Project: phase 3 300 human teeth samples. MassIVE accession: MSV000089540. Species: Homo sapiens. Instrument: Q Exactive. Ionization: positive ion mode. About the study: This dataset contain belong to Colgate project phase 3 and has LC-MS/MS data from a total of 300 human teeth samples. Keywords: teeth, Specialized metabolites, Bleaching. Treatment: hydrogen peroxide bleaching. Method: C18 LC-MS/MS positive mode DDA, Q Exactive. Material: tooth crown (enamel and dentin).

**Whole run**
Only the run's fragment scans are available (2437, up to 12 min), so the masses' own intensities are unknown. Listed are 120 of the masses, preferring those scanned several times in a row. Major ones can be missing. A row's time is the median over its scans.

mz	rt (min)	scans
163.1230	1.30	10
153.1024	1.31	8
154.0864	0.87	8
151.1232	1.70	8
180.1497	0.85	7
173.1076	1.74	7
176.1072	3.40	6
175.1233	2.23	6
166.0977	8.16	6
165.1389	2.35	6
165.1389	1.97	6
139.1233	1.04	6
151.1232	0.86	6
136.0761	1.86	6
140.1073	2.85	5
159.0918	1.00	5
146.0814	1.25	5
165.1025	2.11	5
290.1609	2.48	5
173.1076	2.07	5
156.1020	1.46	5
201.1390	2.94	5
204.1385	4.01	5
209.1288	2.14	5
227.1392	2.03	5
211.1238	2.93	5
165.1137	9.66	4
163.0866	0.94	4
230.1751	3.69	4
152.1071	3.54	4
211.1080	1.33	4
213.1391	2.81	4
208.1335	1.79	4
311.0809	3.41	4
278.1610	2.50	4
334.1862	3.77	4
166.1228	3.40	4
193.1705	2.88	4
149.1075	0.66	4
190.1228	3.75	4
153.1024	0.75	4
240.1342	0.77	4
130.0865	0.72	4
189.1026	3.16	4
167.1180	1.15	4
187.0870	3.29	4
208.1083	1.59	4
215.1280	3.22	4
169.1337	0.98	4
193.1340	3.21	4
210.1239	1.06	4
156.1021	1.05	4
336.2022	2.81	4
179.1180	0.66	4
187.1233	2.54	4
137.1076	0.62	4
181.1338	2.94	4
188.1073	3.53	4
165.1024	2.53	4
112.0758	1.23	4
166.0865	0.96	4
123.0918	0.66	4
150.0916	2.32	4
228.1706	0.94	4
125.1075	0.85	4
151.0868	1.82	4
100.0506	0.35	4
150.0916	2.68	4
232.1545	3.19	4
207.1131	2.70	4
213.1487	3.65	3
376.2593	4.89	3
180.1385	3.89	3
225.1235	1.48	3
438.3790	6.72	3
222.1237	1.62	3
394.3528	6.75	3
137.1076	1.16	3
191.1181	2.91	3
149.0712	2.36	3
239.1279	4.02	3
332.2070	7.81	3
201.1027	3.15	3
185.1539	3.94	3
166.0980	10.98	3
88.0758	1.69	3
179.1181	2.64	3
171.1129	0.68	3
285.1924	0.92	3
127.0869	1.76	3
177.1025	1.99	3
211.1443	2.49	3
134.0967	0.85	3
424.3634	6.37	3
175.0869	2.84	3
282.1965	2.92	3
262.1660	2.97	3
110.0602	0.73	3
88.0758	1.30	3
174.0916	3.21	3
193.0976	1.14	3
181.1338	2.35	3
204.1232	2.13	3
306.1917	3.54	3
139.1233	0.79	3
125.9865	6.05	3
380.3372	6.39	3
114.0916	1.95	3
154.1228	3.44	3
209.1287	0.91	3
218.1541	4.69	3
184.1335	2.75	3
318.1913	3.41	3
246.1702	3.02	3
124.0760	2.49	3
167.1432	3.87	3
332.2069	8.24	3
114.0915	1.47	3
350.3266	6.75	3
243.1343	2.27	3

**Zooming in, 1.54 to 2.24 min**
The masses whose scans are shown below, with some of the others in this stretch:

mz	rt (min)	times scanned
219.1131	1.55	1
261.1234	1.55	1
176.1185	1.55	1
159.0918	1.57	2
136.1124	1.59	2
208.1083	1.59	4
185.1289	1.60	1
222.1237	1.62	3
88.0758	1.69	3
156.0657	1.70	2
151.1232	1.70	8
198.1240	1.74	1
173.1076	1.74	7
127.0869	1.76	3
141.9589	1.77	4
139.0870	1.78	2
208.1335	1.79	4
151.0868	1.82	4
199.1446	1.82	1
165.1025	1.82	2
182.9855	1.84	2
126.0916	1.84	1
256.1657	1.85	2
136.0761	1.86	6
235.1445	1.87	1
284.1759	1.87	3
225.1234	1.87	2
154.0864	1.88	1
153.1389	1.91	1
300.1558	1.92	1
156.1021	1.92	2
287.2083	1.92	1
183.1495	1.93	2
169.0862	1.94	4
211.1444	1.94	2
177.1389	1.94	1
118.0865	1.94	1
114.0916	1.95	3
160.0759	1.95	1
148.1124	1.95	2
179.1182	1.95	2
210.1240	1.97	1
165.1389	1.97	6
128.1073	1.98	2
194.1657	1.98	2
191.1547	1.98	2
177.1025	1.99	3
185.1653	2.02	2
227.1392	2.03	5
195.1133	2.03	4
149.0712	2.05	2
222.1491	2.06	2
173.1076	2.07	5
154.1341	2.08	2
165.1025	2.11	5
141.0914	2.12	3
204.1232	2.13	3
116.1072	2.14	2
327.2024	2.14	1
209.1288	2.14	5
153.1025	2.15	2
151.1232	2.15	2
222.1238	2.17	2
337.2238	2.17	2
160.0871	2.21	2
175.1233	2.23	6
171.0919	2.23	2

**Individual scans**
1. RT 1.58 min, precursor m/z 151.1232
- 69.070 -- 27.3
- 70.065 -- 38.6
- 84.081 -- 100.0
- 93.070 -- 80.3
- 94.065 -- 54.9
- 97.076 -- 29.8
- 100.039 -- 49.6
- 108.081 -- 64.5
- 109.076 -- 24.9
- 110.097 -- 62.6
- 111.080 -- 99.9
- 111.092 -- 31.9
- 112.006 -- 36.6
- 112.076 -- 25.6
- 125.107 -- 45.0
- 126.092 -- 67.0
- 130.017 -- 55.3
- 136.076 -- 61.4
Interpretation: Tentative composition C9H15N2+. This scan alone may not settle the call.
Peaks: m/z 69.070 C5H9+ (C4H6N2 lost) | m/z 70.065 C4H8N+ (C5H7N lost) | m/z 84.081 C5H10N+ (C4H5N lost) | m/z 93.070 C7H9+ (C2H6N2 lost) | m/z 94.065 C6H8N+ (C3H7N lost) | m/z 97.076 C5H9N2+ (C4H6 lost) | m/z 108.081 C7H10N+ (C2H5N lost) | m/z 109.076 C6H9N2+ (C3H6 lost) | m/z 110.097 C7H12N+ (C2H3N lost) | m/z 111.092 C6H11N2+ (C3H4 lost) | m/z 125.107 C7H13N2+ (C2H2 lost)

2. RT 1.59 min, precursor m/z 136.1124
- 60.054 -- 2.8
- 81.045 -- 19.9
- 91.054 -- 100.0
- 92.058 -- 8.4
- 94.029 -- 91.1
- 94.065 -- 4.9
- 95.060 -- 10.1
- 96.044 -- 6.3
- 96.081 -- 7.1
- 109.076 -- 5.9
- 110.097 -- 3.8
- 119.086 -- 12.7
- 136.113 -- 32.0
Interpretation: Composition C9H14N+; not identified further.

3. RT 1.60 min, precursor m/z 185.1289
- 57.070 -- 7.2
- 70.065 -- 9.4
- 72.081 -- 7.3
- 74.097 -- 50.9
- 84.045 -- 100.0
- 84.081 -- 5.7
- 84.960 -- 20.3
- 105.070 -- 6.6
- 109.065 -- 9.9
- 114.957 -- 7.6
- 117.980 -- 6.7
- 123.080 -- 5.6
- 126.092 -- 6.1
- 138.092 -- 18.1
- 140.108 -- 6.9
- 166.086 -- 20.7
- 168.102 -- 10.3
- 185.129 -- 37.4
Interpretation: Ion C9H17N2O2+, likely [M+H]+ of C9H16N2O2; structure open. Class: Carboxylic acids and derivatives.
Peaks: m/z 57.070 C4H9+ (C5H8N2O2 lost) | m/z 70.065 C4H8N+ (C5H9NO2 lost) | m/z 72.081 C4H10N+ (C5H7NO2 lost) | m/z 74.097 C4H12N+ (C5H5NO2 lost) | m/z 84.045 C4H6NO+ (C5H11NO lost) | m/z 84.081 C5H10N+ (C4H7NO2 lost) | m/z 105.070 C8H9+ | m/z 109.065 C7H9O+ (C2H8N2O lost) | m/z 123.080 C8H11O+ (CH6N2O lost) | m/z 126.092 C7H12NO+ (C2H5NO lost) | m/z 138.092 C8H12NO+ (CH5NO lost) | m/z 140.108 C8H14NO+ (CH3NO lost) | m/z 168.102 C9H14NO2+ (NH3 lost) | m/z 185.129 C9H17N2O2+ (precursor)

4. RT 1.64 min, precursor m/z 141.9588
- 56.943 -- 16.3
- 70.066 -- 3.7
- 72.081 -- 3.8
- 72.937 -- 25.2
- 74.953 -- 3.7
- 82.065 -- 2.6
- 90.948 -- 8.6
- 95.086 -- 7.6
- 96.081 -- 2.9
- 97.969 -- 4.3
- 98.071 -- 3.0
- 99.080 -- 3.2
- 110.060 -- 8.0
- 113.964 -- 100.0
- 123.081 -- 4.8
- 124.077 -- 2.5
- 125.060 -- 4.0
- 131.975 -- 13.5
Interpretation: Likely iron adduct ion: FeC3H4NO2+.

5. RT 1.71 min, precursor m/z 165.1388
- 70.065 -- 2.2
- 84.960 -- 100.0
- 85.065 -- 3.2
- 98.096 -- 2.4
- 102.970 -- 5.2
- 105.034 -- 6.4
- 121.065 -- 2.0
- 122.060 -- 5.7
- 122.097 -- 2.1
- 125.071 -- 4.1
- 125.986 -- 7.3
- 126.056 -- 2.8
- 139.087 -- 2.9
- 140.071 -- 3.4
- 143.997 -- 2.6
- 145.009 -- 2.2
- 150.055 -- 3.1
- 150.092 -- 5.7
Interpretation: Composition C10H17N2+; not identified further. This scan alone may not settle the call. Much of the strong signal is not assigned to this ion.

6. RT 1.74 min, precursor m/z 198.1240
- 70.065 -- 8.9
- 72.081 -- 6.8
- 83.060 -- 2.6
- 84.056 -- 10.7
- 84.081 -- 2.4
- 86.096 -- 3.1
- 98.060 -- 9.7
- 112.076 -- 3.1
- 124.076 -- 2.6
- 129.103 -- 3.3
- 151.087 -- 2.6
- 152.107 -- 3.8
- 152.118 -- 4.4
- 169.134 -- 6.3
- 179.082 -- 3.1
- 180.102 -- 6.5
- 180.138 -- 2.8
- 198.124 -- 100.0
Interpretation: Ion C9H16N3O2+, likely [M+H]+ of C9H15N3O2; structure open.
Peaks: m/z 70.065 C4H8N+ (C5H8N2O2 lost) | m/z 72.081 C4H10N+ (C5H6N2O2 lost) | m/z 83.060 C4H7N2+ (C5H9NO2 lost) | m/z 84.056 C3H6N3+ (C6H10O2 lost) | m/z 84.081 C5H10N+ (C4H6N2O2 lost) | m/z 86.096 C5H12N+ (C4H4N2O2 lost) | m/z 98.060 C5H8NO+ (C4H8N2O lost) | m/z 112.076 C6H10NO+ (C3H6N2O lost) | m/z 124.076 C7H10NO+ (C2H6N2O lost) | m/z 129.103 C6H13N2O+ (C3H3NO lost) | m/z 151.087 C8H11N2O+ (CH5NO lost) | m/z 152.118 C8H14N3+ (CH2O2 lost) | m/z 198.124 C9H16N3O2+ (precursor)

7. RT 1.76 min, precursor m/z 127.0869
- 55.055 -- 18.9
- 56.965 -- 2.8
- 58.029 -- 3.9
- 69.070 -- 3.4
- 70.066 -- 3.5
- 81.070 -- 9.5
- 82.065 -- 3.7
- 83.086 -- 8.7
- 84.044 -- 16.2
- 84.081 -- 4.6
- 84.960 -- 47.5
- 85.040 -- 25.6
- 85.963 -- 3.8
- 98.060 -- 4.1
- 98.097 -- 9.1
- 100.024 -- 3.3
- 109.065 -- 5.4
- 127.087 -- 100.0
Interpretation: Ion C6H11N2O+, likely [M+H]+ of C6H10N2O; structure open.

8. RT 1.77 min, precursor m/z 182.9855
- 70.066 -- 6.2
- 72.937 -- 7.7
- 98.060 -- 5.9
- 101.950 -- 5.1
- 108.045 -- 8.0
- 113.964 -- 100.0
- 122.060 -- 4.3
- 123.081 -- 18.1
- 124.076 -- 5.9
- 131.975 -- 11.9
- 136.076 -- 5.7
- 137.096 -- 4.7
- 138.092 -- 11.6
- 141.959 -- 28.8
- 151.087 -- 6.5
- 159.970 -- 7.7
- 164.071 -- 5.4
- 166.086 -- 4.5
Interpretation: Likely iron adduct ion: FeC5H7N2O2+.

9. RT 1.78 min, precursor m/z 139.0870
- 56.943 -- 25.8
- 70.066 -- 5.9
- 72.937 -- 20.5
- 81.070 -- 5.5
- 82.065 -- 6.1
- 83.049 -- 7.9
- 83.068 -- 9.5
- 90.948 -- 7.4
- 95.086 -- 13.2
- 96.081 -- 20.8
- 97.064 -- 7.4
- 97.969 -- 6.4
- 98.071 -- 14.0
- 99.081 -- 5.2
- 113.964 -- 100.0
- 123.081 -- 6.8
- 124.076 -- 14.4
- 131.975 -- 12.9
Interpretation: Composition C7H11N2O+; not identified further. This scan alone may not settle the call. Much of the strong signal is not assigned to this ion.

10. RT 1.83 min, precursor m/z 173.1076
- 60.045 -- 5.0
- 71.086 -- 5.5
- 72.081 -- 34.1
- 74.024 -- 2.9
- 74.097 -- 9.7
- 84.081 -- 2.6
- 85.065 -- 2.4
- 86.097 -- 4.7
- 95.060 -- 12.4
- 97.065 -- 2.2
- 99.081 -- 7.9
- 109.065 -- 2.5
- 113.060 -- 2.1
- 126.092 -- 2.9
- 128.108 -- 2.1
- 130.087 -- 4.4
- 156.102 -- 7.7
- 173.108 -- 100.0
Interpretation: Tentative composition C11H13N2+.

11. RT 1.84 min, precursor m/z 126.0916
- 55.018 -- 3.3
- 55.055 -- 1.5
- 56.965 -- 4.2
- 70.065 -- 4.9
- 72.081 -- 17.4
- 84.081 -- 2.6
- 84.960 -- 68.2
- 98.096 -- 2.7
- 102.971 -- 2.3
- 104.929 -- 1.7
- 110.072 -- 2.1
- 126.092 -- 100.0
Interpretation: Composition C7H12NO+; not identified further. This scan alone may not settle the call.

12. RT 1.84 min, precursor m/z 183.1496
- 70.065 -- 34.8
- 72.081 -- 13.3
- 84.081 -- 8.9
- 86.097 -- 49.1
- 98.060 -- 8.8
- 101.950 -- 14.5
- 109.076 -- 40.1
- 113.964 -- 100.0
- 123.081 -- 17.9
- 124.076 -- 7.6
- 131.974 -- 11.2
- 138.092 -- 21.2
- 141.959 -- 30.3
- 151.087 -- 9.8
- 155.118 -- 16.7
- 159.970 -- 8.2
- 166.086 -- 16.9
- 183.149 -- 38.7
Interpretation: Tentative composition C10H19N2O+.
Peaks: m/z 70.065 C4H8N+ (C6H11NO lost) | m/z 72.081 C4H10N+ (C6H9NO lost) | m/z 84.081 C5H10N+ (C5H9NO lost) | m/z 86.097 C5H12N+ (C5H7NO lost) | m/z 98.060 C5H8NO+ (C5H11N lost) | m/z 109.076 C6H9N2+ (C4H10O lost) | m/z 123.081 C8H11O+ (C2H8N2 lost) | m/z 124.076 C7H10NO+ (C3H9N lost) | m/z 138.092 C8H12NO+ (C2H7N lost) | m/z 155.118 C8H15N2O+ (C2H4 lost) | m/z 183.149 C10H19N2O+ (precursor)

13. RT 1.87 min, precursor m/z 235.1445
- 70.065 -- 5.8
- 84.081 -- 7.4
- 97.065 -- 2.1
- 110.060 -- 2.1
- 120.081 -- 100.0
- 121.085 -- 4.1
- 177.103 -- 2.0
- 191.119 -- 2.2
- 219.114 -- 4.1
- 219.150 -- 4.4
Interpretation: Ion C13H19N2O2+, likely [M+H]+ of C13H18N2O2; structure open. Class: Carboxylic acids and derivatives.
Peaks: m/z 70.065 C4H8N+ (C9H11NO2 lost) | m/z 84.081 C5H10N+ (C8H9NO2 lost) | m/z 120.081 C8H10N+ (C5H9NO2 lost)
Candidates for C13H18N2O2 [M+H]+, with the chance of each: CCCC(=O)NC(=O)C(N)Cc1ccccc1 (in silico): 8% | 2-amino-1-morpholin-4-yl-3-phenylpropan-1-one, NC(Cc1ccccc1)C(=O)N1CCOCC1: 5% | other: 87%

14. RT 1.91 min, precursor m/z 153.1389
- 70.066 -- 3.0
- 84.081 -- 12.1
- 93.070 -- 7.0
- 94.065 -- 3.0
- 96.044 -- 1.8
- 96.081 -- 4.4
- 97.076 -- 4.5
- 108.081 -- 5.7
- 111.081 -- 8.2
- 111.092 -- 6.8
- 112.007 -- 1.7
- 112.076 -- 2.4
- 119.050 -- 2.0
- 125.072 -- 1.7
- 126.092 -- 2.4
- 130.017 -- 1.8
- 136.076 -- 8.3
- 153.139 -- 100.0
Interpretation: Composition C9H17N2+; not identified further. This scan alone may not settle the call.
Peaks: m/z 70.066 C4H8N+ (C5H9N lost) | m/z 84.081 C5H10N+ (C4H7N lost) | m/z 93.070 C7H9+ (C2H8N2 lost) | m/z 94.065 C6H8N+ (C3H9N lost) | m/z 96.081 C6H10N+ (C3H7N lost) | m/z 97.076 C5H9N2+ (C4H8 lost) | m/z 108.081 C7H10N+ (C2H7N lost) | m/z 111.092 C6H11N2+ (C3H6 lost) | m/z 153.139 C9H17N2+ (precursor)

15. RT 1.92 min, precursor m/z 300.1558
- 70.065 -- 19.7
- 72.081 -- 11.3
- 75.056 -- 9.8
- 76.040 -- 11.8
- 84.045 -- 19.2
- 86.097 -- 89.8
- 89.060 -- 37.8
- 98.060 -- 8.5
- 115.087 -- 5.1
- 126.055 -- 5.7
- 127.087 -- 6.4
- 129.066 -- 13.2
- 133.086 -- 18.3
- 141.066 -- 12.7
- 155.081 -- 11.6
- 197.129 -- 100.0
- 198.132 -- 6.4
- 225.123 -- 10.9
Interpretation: Ion C13H22N3O5+, likely [M+H]+ of C13H21N3O5; structure open.
Peaks: m/z 70.065 C4H8N+ | m/z 72.081 C4H10N+ | m/z 75.056 C2H7N2O+ | m/z 76.040 C2H6NO2+ | m/z 84.045 C4H6NO+ | m/z 86.097 C5H12N+ | m/z 89.060 C4H9O2+ | m/z 98.060 C5H8NO+ | m/z 115.087 C5H11N2O+ (C8H11NO4 lost) | m/z 126.055 C6H8NO2+ (C7H14N2O3 lost) | m/z 127.087 C6H11N2O+ (C7H11NO4 lost) | m/z 129.066 C5H9N2O2+ (C8H13NO3 lost) | m/z 133.086 C6H13O3+ (C7H9N3O2 lost) | m/z 141.066 C6H9N2O2+ (C7H13NO3 lost) | m/z 155.081 C7H11N2O2+ (C6H11NO3 lost) | m/z 197.129 C10H17N2O2+ (C3H5NO3 lost) | m/z 225.123 C11H17N2O3+ (C2H5NO2 lost)

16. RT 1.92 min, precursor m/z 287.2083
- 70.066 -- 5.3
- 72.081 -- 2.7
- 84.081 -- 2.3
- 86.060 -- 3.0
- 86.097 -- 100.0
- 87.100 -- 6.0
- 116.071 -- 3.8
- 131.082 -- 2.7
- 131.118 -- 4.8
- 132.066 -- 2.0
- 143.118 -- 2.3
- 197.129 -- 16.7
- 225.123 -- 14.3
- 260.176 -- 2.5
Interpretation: Fragments with one fitting formula: 86.097 C5H12N+, 70.066 C4H8N+. Ranked ion formulas (unconfirmed): C13H27N4O3+ 0.16.

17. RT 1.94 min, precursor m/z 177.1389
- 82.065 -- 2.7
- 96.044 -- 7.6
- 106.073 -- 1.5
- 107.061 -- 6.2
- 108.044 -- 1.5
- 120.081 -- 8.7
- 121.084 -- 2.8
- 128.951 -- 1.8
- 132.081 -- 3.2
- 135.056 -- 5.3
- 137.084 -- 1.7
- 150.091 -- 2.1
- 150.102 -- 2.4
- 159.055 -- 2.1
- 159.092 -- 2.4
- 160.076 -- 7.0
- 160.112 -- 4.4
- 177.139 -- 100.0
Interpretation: Composition C11H17N2+; not identified further.

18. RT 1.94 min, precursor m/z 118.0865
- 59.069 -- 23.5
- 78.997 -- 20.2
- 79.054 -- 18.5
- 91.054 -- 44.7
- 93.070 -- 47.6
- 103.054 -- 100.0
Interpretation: Tentative composition C5H12NO2+. Much of the strong signal is not assigned to this ion.

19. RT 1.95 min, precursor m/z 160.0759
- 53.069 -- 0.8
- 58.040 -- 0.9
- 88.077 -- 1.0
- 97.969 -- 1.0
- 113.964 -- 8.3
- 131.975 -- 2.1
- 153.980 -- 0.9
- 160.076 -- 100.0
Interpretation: Tentative composition C10H10NO+. This scan alone may not settle the call.

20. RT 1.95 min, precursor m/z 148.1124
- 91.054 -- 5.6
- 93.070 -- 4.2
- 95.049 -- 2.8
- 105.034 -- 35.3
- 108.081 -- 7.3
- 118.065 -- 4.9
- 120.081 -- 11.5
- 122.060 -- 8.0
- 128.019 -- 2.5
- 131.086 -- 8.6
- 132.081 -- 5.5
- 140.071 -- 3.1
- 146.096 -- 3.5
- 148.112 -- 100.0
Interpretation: Composition C10H14N+; not identified further.
Peaks: m/z 91.054 C7H7+ (C3H7N lost) | m/z 93.070 C7H9+ (C3H5N lost) | m/z 108.081 C7H10N+ (C3H4 lost) | m/z 118.065 C8H8N+ (C2H6 lost) | m/z 120.081 C8H10N+ (C2H4 lost) | m/z 131.086 C10H11+ (NH3 lost) | m/z 132.081 C9H10N+ (CH4 lost) | m/z 148.112 C10H14N+ (precursor)

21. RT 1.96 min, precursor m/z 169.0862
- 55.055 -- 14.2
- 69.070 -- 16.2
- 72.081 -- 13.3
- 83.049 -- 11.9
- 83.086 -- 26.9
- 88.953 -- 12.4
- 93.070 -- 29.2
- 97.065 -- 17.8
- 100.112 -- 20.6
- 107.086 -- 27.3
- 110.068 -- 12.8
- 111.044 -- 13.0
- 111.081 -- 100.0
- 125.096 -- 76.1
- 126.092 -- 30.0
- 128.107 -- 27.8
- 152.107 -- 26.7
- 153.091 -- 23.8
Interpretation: Neutral losses: CO2 to 125.096, C3H2O3 to 83.086. Fragments with one fitting formula: 125.096 C8H13O+, 111.081 C7H11O+, 111.044 C6H7O2+, 107.086 C8H11+, 97.065 C6H9O+, 93.070 C7H9+, 83.086 C6H11+, 83.049 C5H7O+, 69.070 C5H9+, 55.055 C4H7+.

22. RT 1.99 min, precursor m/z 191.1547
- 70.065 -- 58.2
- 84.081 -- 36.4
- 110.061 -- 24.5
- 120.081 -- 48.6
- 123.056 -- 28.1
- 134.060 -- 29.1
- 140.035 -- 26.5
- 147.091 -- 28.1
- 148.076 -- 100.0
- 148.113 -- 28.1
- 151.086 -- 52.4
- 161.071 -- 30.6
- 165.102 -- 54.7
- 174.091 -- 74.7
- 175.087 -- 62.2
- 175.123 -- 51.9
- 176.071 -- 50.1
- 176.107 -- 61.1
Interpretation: Tentative composition C12H19N2+. This scan alone may not settle the call. Much of the strong signal is not assigned to this ion.

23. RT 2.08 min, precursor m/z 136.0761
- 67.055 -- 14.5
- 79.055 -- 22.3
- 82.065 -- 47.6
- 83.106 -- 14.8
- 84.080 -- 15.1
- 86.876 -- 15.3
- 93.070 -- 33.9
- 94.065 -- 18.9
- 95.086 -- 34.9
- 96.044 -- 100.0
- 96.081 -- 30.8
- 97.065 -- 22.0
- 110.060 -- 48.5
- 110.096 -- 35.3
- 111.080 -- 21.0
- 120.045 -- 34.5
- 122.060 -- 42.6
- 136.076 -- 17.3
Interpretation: Composition C8H10NO+; not identified further.
Peaks: m/z 67.055 C5H7+ (C3H3NO lost) | m/z 79.055 C6H7+ (C2H3NO lost) | m/z 82.065 C5H8N+ (C3H2O lost) | m/z 93.070 C7H9+ (HNCO lost) | m/z 94.065 C6H8N+ (C2H2O lost) | m/z 96.044 C5H6NO+ (C3H4 lost) | m/z 97.065 C6H9O+ (C2HN lost) | m/z 110.060 C6H8NO+ (C2H2 lost) | m/z 120.045 C7H6NO+ (CH4 lost) | m/z 122.060 C7H8NO+ (CH2 lost) | m/z 136.076 C8H10NO+ (precursor)

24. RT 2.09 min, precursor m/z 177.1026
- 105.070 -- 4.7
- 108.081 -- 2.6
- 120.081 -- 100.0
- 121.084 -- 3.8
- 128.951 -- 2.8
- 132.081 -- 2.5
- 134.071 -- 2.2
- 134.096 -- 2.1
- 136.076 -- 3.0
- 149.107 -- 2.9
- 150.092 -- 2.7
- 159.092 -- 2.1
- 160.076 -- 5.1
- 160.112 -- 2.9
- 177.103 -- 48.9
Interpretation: Composition C10H13N2O+; not identified further.
Peaks: m/z 105.070 C8H9+ (C2H4N2O lost) | m/z 120.081 C8H10N+ (C2H3NO lost) | m/z 160.076 C10H10NO+ (NH3 lost) | m/z 177.103 C10H13N2O+ (precursor)

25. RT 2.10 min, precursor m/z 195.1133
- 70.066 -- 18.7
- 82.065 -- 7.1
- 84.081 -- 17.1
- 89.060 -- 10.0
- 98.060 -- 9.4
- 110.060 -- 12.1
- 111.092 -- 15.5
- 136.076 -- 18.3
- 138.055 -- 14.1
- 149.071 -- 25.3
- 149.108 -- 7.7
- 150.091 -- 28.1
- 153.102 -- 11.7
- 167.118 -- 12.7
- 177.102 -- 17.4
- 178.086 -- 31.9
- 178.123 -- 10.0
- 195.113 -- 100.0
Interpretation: Composition C10H15N2O2+; not identified further.
Peaks: m/z 70.066 C4H8N+ (C6H7NO2 lost) | m/z 82.065 C5H8N+ (C5H7NO2 lost) | m/z 84.081 C5H10N+ (C5H5NO2 lost) | m/z 98.060 C5H8NO+ (C5H7NO lost) | m/z 110.060 C6H8NO+ (C4H7NO lost) | m/z 111.092 C6H11N2+ (C4H4O2 lost) | m/z 136.076 C8H10NO+ (C2H5NO lost) | m/z 138.055 C7H8NO2+ (C3H7N lost) | m/z 149.071 C8H9N2O+ (C2H6O lost) | m/z 149.108 C9H13N2+ (CH2O2 lost) | m/z 150.091 C9H12NO+ (CH3NO lost) | m/z 153.102 C8H13N2O+ (C2H2O lost) | m/z 167.118 C9H15N2O+ (CO lost) | m/z 177.102 C10H13N2O+ (H2O lost) | m/z 178.086 C10H12NO2+ (NH3 lost) | m/z 195.113 C10H15N2O2+ (precursor)

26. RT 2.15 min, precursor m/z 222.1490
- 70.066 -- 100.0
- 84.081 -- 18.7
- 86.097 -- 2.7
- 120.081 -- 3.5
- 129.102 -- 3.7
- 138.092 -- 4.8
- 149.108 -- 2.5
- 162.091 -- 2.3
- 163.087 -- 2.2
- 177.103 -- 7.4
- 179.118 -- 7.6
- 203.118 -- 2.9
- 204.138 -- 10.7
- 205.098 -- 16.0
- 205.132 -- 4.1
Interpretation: Composition C13H20NO2+; not identified further.
Peaks: m/z 70.066 C4H8N+ (C9H12O2 lost) | m/z 84.081 C5H10N+ (C8H10O2 lost) | m/z 138.092 C8H12NO+ (C5H8O lost) | m/z 204.138 C13H18NO+ (H2O lost)

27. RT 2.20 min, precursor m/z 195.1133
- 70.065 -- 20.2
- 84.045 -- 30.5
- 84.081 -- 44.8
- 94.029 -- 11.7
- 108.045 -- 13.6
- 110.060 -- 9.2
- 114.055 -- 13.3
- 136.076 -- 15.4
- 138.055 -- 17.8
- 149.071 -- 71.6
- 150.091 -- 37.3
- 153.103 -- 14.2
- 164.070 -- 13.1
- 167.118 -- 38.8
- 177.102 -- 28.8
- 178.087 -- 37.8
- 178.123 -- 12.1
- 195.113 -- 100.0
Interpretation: Composition C10H15N2O2+; not identified further.
Peaks: m/z 70.065 C4H8N+ (C6H7NO2 lost) | m/z 84.045 C4H6NO+ (C6H9NO lost) | m/z 84.081 C5H10N+ (C5H5NO2 lost) | m/z 94.029 C5H4NO+ (C5H11NO lost) | m/z 108.045 C6H6NO+ (C4H9NO lost) | m/z 110.060 C6H8NO+ (C4H7NO lost) | m/z 114.055 C5H8NO2+ (C5H7N lost) | m/z 136.076 C8H10NO+ (C2H5NO lost) | m/z 138.055 C7H8NO2+ (C3H7N lost) | m/z 149.071 C8H9N2O+ (C2H6O lost) | m/z 150.091 C9H12NO+ (CH3NO lost) | m/z 153.103 C8H13N2O+ (C2H2O lost) | m/z 164.070 C9H10NO2+ (CH5N lost) | m/z 167.118 C9H15N2O+ (CO lost) | m/z 177.102 C10H13N2O+ (H2O lost) | m/z 178.087 C10H12NO2+ (NH3 lost) | m/z 195.113 C10H15N2O2+ (precursor)

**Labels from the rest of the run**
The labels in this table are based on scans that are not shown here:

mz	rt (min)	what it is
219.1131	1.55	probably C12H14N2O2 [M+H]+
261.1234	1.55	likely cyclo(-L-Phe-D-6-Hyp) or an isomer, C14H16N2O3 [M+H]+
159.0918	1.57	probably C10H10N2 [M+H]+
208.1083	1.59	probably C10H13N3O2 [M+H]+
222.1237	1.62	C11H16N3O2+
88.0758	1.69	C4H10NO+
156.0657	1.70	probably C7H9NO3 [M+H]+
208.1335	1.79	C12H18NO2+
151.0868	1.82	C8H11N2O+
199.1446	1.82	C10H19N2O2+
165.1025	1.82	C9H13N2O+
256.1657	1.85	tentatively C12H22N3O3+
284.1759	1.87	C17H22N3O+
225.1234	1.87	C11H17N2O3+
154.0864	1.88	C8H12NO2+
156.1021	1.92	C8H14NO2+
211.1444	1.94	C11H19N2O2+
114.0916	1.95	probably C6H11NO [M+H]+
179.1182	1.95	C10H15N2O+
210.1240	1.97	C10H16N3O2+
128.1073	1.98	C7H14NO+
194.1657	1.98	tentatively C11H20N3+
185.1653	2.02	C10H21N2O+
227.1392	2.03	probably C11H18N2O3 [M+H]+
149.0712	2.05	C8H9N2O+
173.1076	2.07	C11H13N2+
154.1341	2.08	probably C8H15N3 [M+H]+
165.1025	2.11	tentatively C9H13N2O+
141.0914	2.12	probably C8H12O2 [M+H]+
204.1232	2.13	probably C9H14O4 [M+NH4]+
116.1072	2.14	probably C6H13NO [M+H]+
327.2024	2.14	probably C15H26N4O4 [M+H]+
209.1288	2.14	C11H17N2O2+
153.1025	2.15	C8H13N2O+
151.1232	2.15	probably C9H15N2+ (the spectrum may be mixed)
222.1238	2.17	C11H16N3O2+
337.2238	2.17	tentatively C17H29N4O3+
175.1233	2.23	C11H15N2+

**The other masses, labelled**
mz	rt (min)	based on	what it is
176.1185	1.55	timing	probably [M+NH4]+ of the molecule that gives 159.0918 (C10H10N2)
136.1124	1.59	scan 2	probably C9H14N+
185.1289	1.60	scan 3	probably C9H16N2O2 [M+H]+
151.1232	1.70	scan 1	tentatively C9H15N2+
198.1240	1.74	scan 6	probably C9H15N3O2 [M+H]+
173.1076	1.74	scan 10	tentatively C11H13N2+
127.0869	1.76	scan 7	probably C6H10N2O [M+H]+
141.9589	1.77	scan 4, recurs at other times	probably an iron adduct ion (perhaps background, or a peak's tail)
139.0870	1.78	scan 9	probably C7H11N2O+ (the spectrum may be mixed)
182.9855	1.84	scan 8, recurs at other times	probably an iron adduct ion (perhaps background, or a peak's tail)
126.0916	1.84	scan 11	probably C7H12NO+
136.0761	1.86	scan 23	C8H10NO+
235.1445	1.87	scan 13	probably C13H18N2O2 [M+H]+
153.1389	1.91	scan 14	probably C9H17N2+
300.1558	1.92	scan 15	probably C13H21N3O5 [M+H]+
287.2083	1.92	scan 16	unassigned
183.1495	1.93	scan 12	tentatively C10H19N2O+
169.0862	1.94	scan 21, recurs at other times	unassigned (perhaps background, or a peak's tail)
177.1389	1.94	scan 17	probably C11H17N2+
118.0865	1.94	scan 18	tentatively C5H12NO2+ (the spectrum may be mixed)
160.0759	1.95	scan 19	tentatively C10H10NO+
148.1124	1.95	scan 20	C10H14N+
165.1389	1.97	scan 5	probably C10H17N2+ (the spectrum may be mixed)
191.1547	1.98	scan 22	tentatively C12H19N2+ (the spectrum may be mixed)
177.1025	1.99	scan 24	C10H13N2O+
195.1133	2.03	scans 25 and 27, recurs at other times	C10H15N2O2+ (perhaps background, or a peak's tail)
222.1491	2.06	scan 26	C13H20NO2+
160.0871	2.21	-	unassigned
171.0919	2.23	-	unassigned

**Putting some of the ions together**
- At 1.57 min, 2 masses probably come from one molecule, C10H10N2: 159.0918 [M+H]+ and 176.1185 [M+NH4]+.